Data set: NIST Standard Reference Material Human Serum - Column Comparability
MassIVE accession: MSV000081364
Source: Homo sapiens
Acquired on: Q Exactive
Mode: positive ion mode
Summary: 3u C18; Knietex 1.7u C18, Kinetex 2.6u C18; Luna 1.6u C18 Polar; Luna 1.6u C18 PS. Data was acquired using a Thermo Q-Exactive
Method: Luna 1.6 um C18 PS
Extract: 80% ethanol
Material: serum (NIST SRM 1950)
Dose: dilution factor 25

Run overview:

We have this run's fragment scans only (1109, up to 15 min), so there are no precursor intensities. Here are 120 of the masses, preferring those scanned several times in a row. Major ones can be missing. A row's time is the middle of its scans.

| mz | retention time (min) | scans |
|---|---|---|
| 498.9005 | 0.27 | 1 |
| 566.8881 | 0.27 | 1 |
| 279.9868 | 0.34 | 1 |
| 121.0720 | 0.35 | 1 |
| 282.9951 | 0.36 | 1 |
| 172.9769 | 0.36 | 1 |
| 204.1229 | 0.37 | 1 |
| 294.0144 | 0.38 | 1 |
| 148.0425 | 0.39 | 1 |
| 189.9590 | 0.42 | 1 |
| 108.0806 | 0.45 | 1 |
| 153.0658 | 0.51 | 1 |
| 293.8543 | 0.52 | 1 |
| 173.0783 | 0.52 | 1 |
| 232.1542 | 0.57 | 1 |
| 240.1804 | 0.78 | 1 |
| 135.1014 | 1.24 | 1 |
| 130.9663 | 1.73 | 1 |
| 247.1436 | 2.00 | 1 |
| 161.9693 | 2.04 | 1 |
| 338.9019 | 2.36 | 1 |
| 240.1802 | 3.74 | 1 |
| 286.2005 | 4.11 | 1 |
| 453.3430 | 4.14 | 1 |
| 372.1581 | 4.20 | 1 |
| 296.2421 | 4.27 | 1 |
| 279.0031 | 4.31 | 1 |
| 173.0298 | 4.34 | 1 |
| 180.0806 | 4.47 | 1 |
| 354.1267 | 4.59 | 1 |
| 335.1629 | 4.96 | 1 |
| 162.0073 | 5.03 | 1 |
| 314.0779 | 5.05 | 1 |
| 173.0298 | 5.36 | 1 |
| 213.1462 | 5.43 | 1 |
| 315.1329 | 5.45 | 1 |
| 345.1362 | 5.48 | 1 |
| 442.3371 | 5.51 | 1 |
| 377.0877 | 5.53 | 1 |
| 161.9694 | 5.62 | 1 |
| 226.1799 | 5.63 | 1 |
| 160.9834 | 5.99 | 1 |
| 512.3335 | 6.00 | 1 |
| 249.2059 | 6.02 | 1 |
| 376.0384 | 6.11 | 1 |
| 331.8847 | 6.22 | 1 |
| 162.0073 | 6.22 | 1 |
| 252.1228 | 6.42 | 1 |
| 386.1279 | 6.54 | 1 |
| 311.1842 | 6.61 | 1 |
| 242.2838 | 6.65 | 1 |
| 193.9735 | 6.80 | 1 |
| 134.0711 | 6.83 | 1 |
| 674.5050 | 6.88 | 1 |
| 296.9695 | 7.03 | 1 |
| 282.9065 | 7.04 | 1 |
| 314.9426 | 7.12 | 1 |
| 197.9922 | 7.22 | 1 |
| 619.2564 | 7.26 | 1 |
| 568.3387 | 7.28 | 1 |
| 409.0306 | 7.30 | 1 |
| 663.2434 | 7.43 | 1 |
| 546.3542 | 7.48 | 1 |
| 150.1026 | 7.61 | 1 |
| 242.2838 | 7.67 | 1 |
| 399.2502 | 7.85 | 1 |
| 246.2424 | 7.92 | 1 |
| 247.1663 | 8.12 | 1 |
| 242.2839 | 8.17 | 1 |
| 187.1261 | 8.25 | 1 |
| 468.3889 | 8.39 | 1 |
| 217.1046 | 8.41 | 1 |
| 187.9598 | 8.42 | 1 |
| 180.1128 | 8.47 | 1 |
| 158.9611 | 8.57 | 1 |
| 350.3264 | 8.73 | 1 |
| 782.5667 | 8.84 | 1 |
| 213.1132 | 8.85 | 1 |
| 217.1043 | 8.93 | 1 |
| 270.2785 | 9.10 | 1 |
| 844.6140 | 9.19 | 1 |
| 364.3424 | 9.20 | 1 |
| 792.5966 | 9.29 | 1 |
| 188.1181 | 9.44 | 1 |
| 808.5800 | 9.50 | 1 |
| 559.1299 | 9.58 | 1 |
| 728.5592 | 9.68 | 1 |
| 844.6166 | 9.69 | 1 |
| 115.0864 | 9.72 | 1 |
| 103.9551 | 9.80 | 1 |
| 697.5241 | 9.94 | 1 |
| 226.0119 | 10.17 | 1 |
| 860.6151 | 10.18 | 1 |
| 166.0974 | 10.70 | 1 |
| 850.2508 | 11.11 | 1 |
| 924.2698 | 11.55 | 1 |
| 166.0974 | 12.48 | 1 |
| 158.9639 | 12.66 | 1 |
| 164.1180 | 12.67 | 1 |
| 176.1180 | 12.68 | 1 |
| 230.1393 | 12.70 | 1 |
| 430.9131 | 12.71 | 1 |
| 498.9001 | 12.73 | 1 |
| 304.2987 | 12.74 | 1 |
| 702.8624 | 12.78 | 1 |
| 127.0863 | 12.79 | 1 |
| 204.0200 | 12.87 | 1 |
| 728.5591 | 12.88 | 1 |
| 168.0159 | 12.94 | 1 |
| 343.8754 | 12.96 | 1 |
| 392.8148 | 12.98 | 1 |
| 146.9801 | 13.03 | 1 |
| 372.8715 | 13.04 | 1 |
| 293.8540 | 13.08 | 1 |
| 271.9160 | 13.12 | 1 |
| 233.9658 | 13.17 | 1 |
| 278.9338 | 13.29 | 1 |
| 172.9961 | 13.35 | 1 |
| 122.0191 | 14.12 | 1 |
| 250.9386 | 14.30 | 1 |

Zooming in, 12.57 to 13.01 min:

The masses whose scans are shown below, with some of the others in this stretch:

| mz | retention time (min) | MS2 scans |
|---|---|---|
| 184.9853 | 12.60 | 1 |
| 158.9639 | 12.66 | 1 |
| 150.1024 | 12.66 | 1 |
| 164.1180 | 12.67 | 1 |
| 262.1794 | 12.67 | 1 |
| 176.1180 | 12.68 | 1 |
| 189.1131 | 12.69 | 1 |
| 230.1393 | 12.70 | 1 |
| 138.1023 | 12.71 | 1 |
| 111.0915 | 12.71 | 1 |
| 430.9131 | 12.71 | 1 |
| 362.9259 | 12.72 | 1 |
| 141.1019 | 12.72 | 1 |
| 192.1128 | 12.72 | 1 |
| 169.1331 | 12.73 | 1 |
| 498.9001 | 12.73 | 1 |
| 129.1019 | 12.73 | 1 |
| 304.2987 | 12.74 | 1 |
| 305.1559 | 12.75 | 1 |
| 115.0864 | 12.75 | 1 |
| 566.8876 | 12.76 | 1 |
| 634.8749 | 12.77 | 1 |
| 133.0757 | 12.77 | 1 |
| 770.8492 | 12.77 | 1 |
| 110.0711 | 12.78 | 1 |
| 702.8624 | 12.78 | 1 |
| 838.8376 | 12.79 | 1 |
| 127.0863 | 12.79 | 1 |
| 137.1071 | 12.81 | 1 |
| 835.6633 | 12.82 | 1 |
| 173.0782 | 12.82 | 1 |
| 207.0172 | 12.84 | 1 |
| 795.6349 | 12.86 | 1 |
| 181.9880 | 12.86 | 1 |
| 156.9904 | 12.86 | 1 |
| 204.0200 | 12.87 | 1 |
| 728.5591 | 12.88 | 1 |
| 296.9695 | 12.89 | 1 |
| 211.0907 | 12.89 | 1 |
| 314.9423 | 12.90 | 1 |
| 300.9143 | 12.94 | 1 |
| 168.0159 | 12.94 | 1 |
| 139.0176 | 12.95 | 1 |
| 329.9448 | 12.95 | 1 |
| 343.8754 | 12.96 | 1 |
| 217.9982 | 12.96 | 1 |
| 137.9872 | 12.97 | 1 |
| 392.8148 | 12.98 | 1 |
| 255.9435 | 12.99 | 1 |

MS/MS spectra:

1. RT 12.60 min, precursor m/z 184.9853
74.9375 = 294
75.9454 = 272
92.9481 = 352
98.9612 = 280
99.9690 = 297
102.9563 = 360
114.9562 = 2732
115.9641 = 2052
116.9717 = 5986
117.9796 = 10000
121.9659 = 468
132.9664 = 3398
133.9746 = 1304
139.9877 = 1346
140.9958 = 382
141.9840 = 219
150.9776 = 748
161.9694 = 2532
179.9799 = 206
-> Reads as inorganic or metal-containing ion.

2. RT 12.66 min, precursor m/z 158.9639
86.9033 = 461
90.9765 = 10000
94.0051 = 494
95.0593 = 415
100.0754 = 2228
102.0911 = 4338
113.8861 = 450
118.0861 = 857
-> Reads as salt cluster ion.

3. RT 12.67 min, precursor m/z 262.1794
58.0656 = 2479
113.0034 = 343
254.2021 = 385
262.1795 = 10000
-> Tentative composition C16H24NO2+.
Fragment ions:
  58.0656: C3H8N+
  262.1795: precursor

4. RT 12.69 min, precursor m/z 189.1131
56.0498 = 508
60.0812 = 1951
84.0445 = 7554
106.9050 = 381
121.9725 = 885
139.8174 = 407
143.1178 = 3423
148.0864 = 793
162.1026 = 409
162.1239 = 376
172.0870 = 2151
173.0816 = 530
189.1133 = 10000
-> Tentative composition C10H13N4+. This scan alone may not settle the call.

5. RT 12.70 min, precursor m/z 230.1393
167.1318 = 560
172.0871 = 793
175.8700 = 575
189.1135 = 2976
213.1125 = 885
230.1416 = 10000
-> Mass differences fit NH3 to 213.1125. No formula scored well. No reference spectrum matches.

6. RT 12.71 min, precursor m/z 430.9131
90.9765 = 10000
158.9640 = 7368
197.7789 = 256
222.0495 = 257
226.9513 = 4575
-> Reads as salt cluster ion.

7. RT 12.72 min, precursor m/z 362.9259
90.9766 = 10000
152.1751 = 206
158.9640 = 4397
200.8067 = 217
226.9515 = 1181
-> Reads as salt cluster ion.

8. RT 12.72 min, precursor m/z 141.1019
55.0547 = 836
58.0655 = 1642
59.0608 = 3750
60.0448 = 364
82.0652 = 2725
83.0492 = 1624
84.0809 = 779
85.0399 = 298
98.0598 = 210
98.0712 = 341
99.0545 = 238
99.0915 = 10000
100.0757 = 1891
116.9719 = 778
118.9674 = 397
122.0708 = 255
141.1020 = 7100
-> C7H13N2O+; most likely C7H12N2O as [M+H]+. No structure assigned.
Fragment ions:
  55.0547: C4H7+
  58.0655: C3H8N+
  59.0608: C2H7N2+
  82.0652: C5H8N+
  83.0492: C5H7O+
  84.0809: C5H10N+
  99.0915: C5H11N2+
  100.0757: C5H10NO+
  141.1020: precursor

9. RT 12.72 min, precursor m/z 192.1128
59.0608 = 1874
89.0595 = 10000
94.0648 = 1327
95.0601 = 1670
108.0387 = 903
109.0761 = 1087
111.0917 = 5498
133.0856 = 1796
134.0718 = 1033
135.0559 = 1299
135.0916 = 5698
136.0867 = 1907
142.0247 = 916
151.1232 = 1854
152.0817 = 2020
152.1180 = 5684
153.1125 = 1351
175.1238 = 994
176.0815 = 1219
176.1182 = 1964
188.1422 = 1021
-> The ion is C10H14N3O+. This scan alone may not settle the call.
Fragment ions:
  59.0608: C2H7N2+
  94.0648: C6H8N+
  95.0601: C5H7N2+
  109.0761: C6H9N2+
  111.0917: C6H11N2+
  134.0718: C7H8N3+
  135.0559: C7H7N2O+
  135.0916: C8H11N2+
  136.0867: C7H10N3+
  152.0817: C7H10N3O+
  176.0815: C9H10N3O+

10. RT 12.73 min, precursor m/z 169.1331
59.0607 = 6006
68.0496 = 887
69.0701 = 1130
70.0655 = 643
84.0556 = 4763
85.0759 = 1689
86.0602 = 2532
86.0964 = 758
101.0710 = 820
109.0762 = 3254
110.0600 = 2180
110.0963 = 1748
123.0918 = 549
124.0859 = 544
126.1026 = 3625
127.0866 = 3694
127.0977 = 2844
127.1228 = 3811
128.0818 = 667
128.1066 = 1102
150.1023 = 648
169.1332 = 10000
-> C9H17N2O+; most likely C9H16N2O as [M+H]+. No structure assigned.
Fragment ions:
  59.0607: C2H7N2+
  68.0496: C4H6N+
  69.0701: C5H9+
  70.0655: C4H8N+
  85.0759: C4H9N2+
  86.0602: C4H8NO+
  86.0964: C5H12N+
  101.0710: C4H9N2O+
  109.0762: C6H9N2+
  110.0600: C6H8NO+
  110.0963: C7H12N+
  123.0918: C7H11N2+
  127.0866: C6H11N2O+
  127.1228: C7H15N2+
  128.1066: C7H14NO+
  169.1332: precursor

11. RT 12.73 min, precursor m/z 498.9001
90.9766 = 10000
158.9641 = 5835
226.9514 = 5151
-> Reads as salt cluster ion.

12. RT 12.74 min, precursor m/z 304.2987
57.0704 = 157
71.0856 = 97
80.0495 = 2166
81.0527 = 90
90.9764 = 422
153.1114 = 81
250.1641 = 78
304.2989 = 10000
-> [M]+ of C21H38N; probably Cetylpyridinium, CCCCCCCCCCCCCCCC[n+]1ccccc1 or a near isomer.
Candidates for C21H38N [M]+, with the chance of each:
  Cetylpyridinium, CCCCCCCCCCCCCCCC[n+]1ccccc1: 47%
  something else: 53%
Fragment ions:
  57.0704: C4H9+
  71.0856: C5H11+
  80.0495: C5H6N+
  304.2989: precursor

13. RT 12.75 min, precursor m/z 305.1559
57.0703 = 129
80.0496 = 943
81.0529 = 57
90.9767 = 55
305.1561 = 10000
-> Tentative composition C12H26NaO7+. This ion alone may not settle the call.

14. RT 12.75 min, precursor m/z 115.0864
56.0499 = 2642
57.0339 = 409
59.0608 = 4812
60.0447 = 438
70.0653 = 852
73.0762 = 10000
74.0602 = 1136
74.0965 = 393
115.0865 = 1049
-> C5H11N2O+; most likely C5H10N2O as [M+H]+. No structure assigned.
Candidates for C5H10N2O [M+H]+, with the chance of each:
  N-(1-aminopropylidene)acetamide, CCC(N)=NC(C)=O: 12%
  N-ethanimidoyl-N-methylacetamide, CC(=N)N(C)C(C)=O: 5%
  something else: 83%
Fragment ions:
  56.0499: C3H6N+
  57.0339: C3H5O+
  59.0608: C2H7N2+
  60.0447: C2H6NO+
  70.0653: C4H8N+
  73.0762: C3H9N2+
  74.0602: C3H8NO+
  115.0865: precursor

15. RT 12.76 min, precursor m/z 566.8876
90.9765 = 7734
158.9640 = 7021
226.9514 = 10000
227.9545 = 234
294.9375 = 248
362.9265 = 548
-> Reads as salt cluster ion.

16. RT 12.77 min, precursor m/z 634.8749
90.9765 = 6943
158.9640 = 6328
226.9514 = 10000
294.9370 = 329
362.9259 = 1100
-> Reads as salt cluster ion.

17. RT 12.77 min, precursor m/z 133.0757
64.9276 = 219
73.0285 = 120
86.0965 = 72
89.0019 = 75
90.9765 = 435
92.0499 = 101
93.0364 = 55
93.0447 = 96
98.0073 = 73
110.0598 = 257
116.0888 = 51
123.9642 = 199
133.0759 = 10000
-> No formula scored well. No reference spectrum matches.

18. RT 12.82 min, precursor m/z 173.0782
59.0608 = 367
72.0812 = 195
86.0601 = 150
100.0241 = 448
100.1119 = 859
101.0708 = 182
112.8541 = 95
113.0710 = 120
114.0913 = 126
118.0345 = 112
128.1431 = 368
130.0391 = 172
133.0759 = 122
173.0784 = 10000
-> No formula scored well. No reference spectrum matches.

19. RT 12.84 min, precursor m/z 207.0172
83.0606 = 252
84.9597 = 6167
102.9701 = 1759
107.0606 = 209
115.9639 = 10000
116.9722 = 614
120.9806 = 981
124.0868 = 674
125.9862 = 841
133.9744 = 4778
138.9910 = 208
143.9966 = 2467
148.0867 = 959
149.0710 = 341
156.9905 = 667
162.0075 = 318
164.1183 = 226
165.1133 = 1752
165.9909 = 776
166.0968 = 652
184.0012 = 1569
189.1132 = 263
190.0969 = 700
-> Reads as inorganic or metal-containing ion. This scan alone may not settle the call.

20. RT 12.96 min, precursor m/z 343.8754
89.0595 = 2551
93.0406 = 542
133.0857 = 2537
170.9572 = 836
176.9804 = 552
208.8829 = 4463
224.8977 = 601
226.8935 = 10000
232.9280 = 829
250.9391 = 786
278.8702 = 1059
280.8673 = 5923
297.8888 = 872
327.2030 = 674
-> Reads as inorganic or metal-containing ion.

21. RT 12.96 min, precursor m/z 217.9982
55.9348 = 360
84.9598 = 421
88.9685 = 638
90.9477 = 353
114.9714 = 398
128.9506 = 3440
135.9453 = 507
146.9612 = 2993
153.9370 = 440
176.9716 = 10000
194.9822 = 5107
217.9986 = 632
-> Reads as inorganic or metal-containing ion.

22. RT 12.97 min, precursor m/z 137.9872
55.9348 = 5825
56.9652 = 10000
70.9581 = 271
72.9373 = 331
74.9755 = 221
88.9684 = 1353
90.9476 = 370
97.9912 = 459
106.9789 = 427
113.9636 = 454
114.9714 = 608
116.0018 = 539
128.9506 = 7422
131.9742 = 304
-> Reads as inorganic or metal-containing ion.

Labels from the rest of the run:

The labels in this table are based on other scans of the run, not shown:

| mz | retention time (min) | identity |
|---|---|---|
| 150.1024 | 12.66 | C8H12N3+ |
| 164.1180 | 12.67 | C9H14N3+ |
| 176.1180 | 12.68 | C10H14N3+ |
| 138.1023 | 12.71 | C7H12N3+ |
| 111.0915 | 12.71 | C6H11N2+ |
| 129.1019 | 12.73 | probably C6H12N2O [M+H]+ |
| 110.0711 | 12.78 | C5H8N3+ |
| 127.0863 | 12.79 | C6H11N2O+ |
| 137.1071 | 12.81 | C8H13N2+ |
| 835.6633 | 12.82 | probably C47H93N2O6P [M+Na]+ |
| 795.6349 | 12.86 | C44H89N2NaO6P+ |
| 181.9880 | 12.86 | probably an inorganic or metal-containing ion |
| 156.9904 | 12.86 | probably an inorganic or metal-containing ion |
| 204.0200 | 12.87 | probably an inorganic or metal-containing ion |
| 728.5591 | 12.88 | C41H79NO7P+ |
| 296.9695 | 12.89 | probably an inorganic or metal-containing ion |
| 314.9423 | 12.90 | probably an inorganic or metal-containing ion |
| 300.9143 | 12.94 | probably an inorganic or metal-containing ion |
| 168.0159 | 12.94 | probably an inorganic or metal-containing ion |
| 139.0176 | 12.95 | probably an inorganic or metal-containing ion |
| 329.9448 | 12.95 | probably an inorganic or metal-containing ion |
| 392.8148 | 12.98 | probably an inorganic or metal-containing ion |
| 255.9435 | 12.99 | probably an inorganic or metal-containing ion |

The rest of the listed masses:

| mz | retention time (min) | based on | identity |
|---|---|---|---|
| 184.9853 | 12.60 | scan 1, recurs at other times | probably an inorganic or metal-containing ion (perhaps background, or a peak's tail) |
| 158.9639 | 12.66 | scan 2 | probably a salt cluster ion |
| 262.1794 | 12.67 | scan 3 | tentatively C16H24NO2+ |
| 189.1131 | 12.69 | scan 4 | tentatively C10H13N4+ |
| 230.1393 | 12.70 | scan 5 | unassigned |
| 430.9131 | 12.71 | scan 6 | probably a salt cluster ion |
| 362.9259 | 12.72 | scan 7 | probably a salt cluster ion |
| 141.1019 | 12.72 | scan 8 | probably C7H12N2O [M+H]+ |
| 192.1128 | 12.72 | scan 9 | probably C10H14N3O+ |
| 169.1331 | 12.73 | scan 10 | probably C9H16N2O [M+H]+ |
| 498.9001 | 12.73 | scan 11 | probably a salt cluster ion |
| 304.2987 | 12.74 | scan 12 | likely Cetylpyridinium or an isomer, C21H38N [M]+, usually a lab contaminant |
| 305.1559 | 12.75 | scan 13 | tentatively C12H26NaO7+ |
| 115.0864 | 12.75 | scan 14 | probably C5H10N2O [M+H]+ |
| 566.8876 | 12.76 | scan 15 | probably a salt cluster ion |
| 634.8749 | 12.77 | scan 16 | probably a salt cluster ion |
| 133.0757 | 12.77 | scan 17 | unassigned |
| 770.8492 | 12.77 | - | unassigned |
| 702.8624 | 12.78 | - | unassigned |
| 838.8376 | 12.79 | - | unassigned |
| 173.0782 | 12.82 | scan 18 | unassigned |
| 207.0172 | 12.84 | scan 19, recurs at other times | probably an inorganic or metal-containing ion (perhaps background, or a peak's tail) |
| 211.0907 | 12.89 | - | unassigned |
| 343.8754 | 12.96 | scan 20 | probably an inorganic or metal-containing ion |
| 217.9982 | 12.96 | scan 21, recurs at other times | probably an inorganic or metal-containing ion (perhaps background, or a peak's tail) |
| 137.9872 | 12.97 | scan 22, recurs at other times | probably an inorganic or metal-containing ion (perhaps background, or a peak's tail) |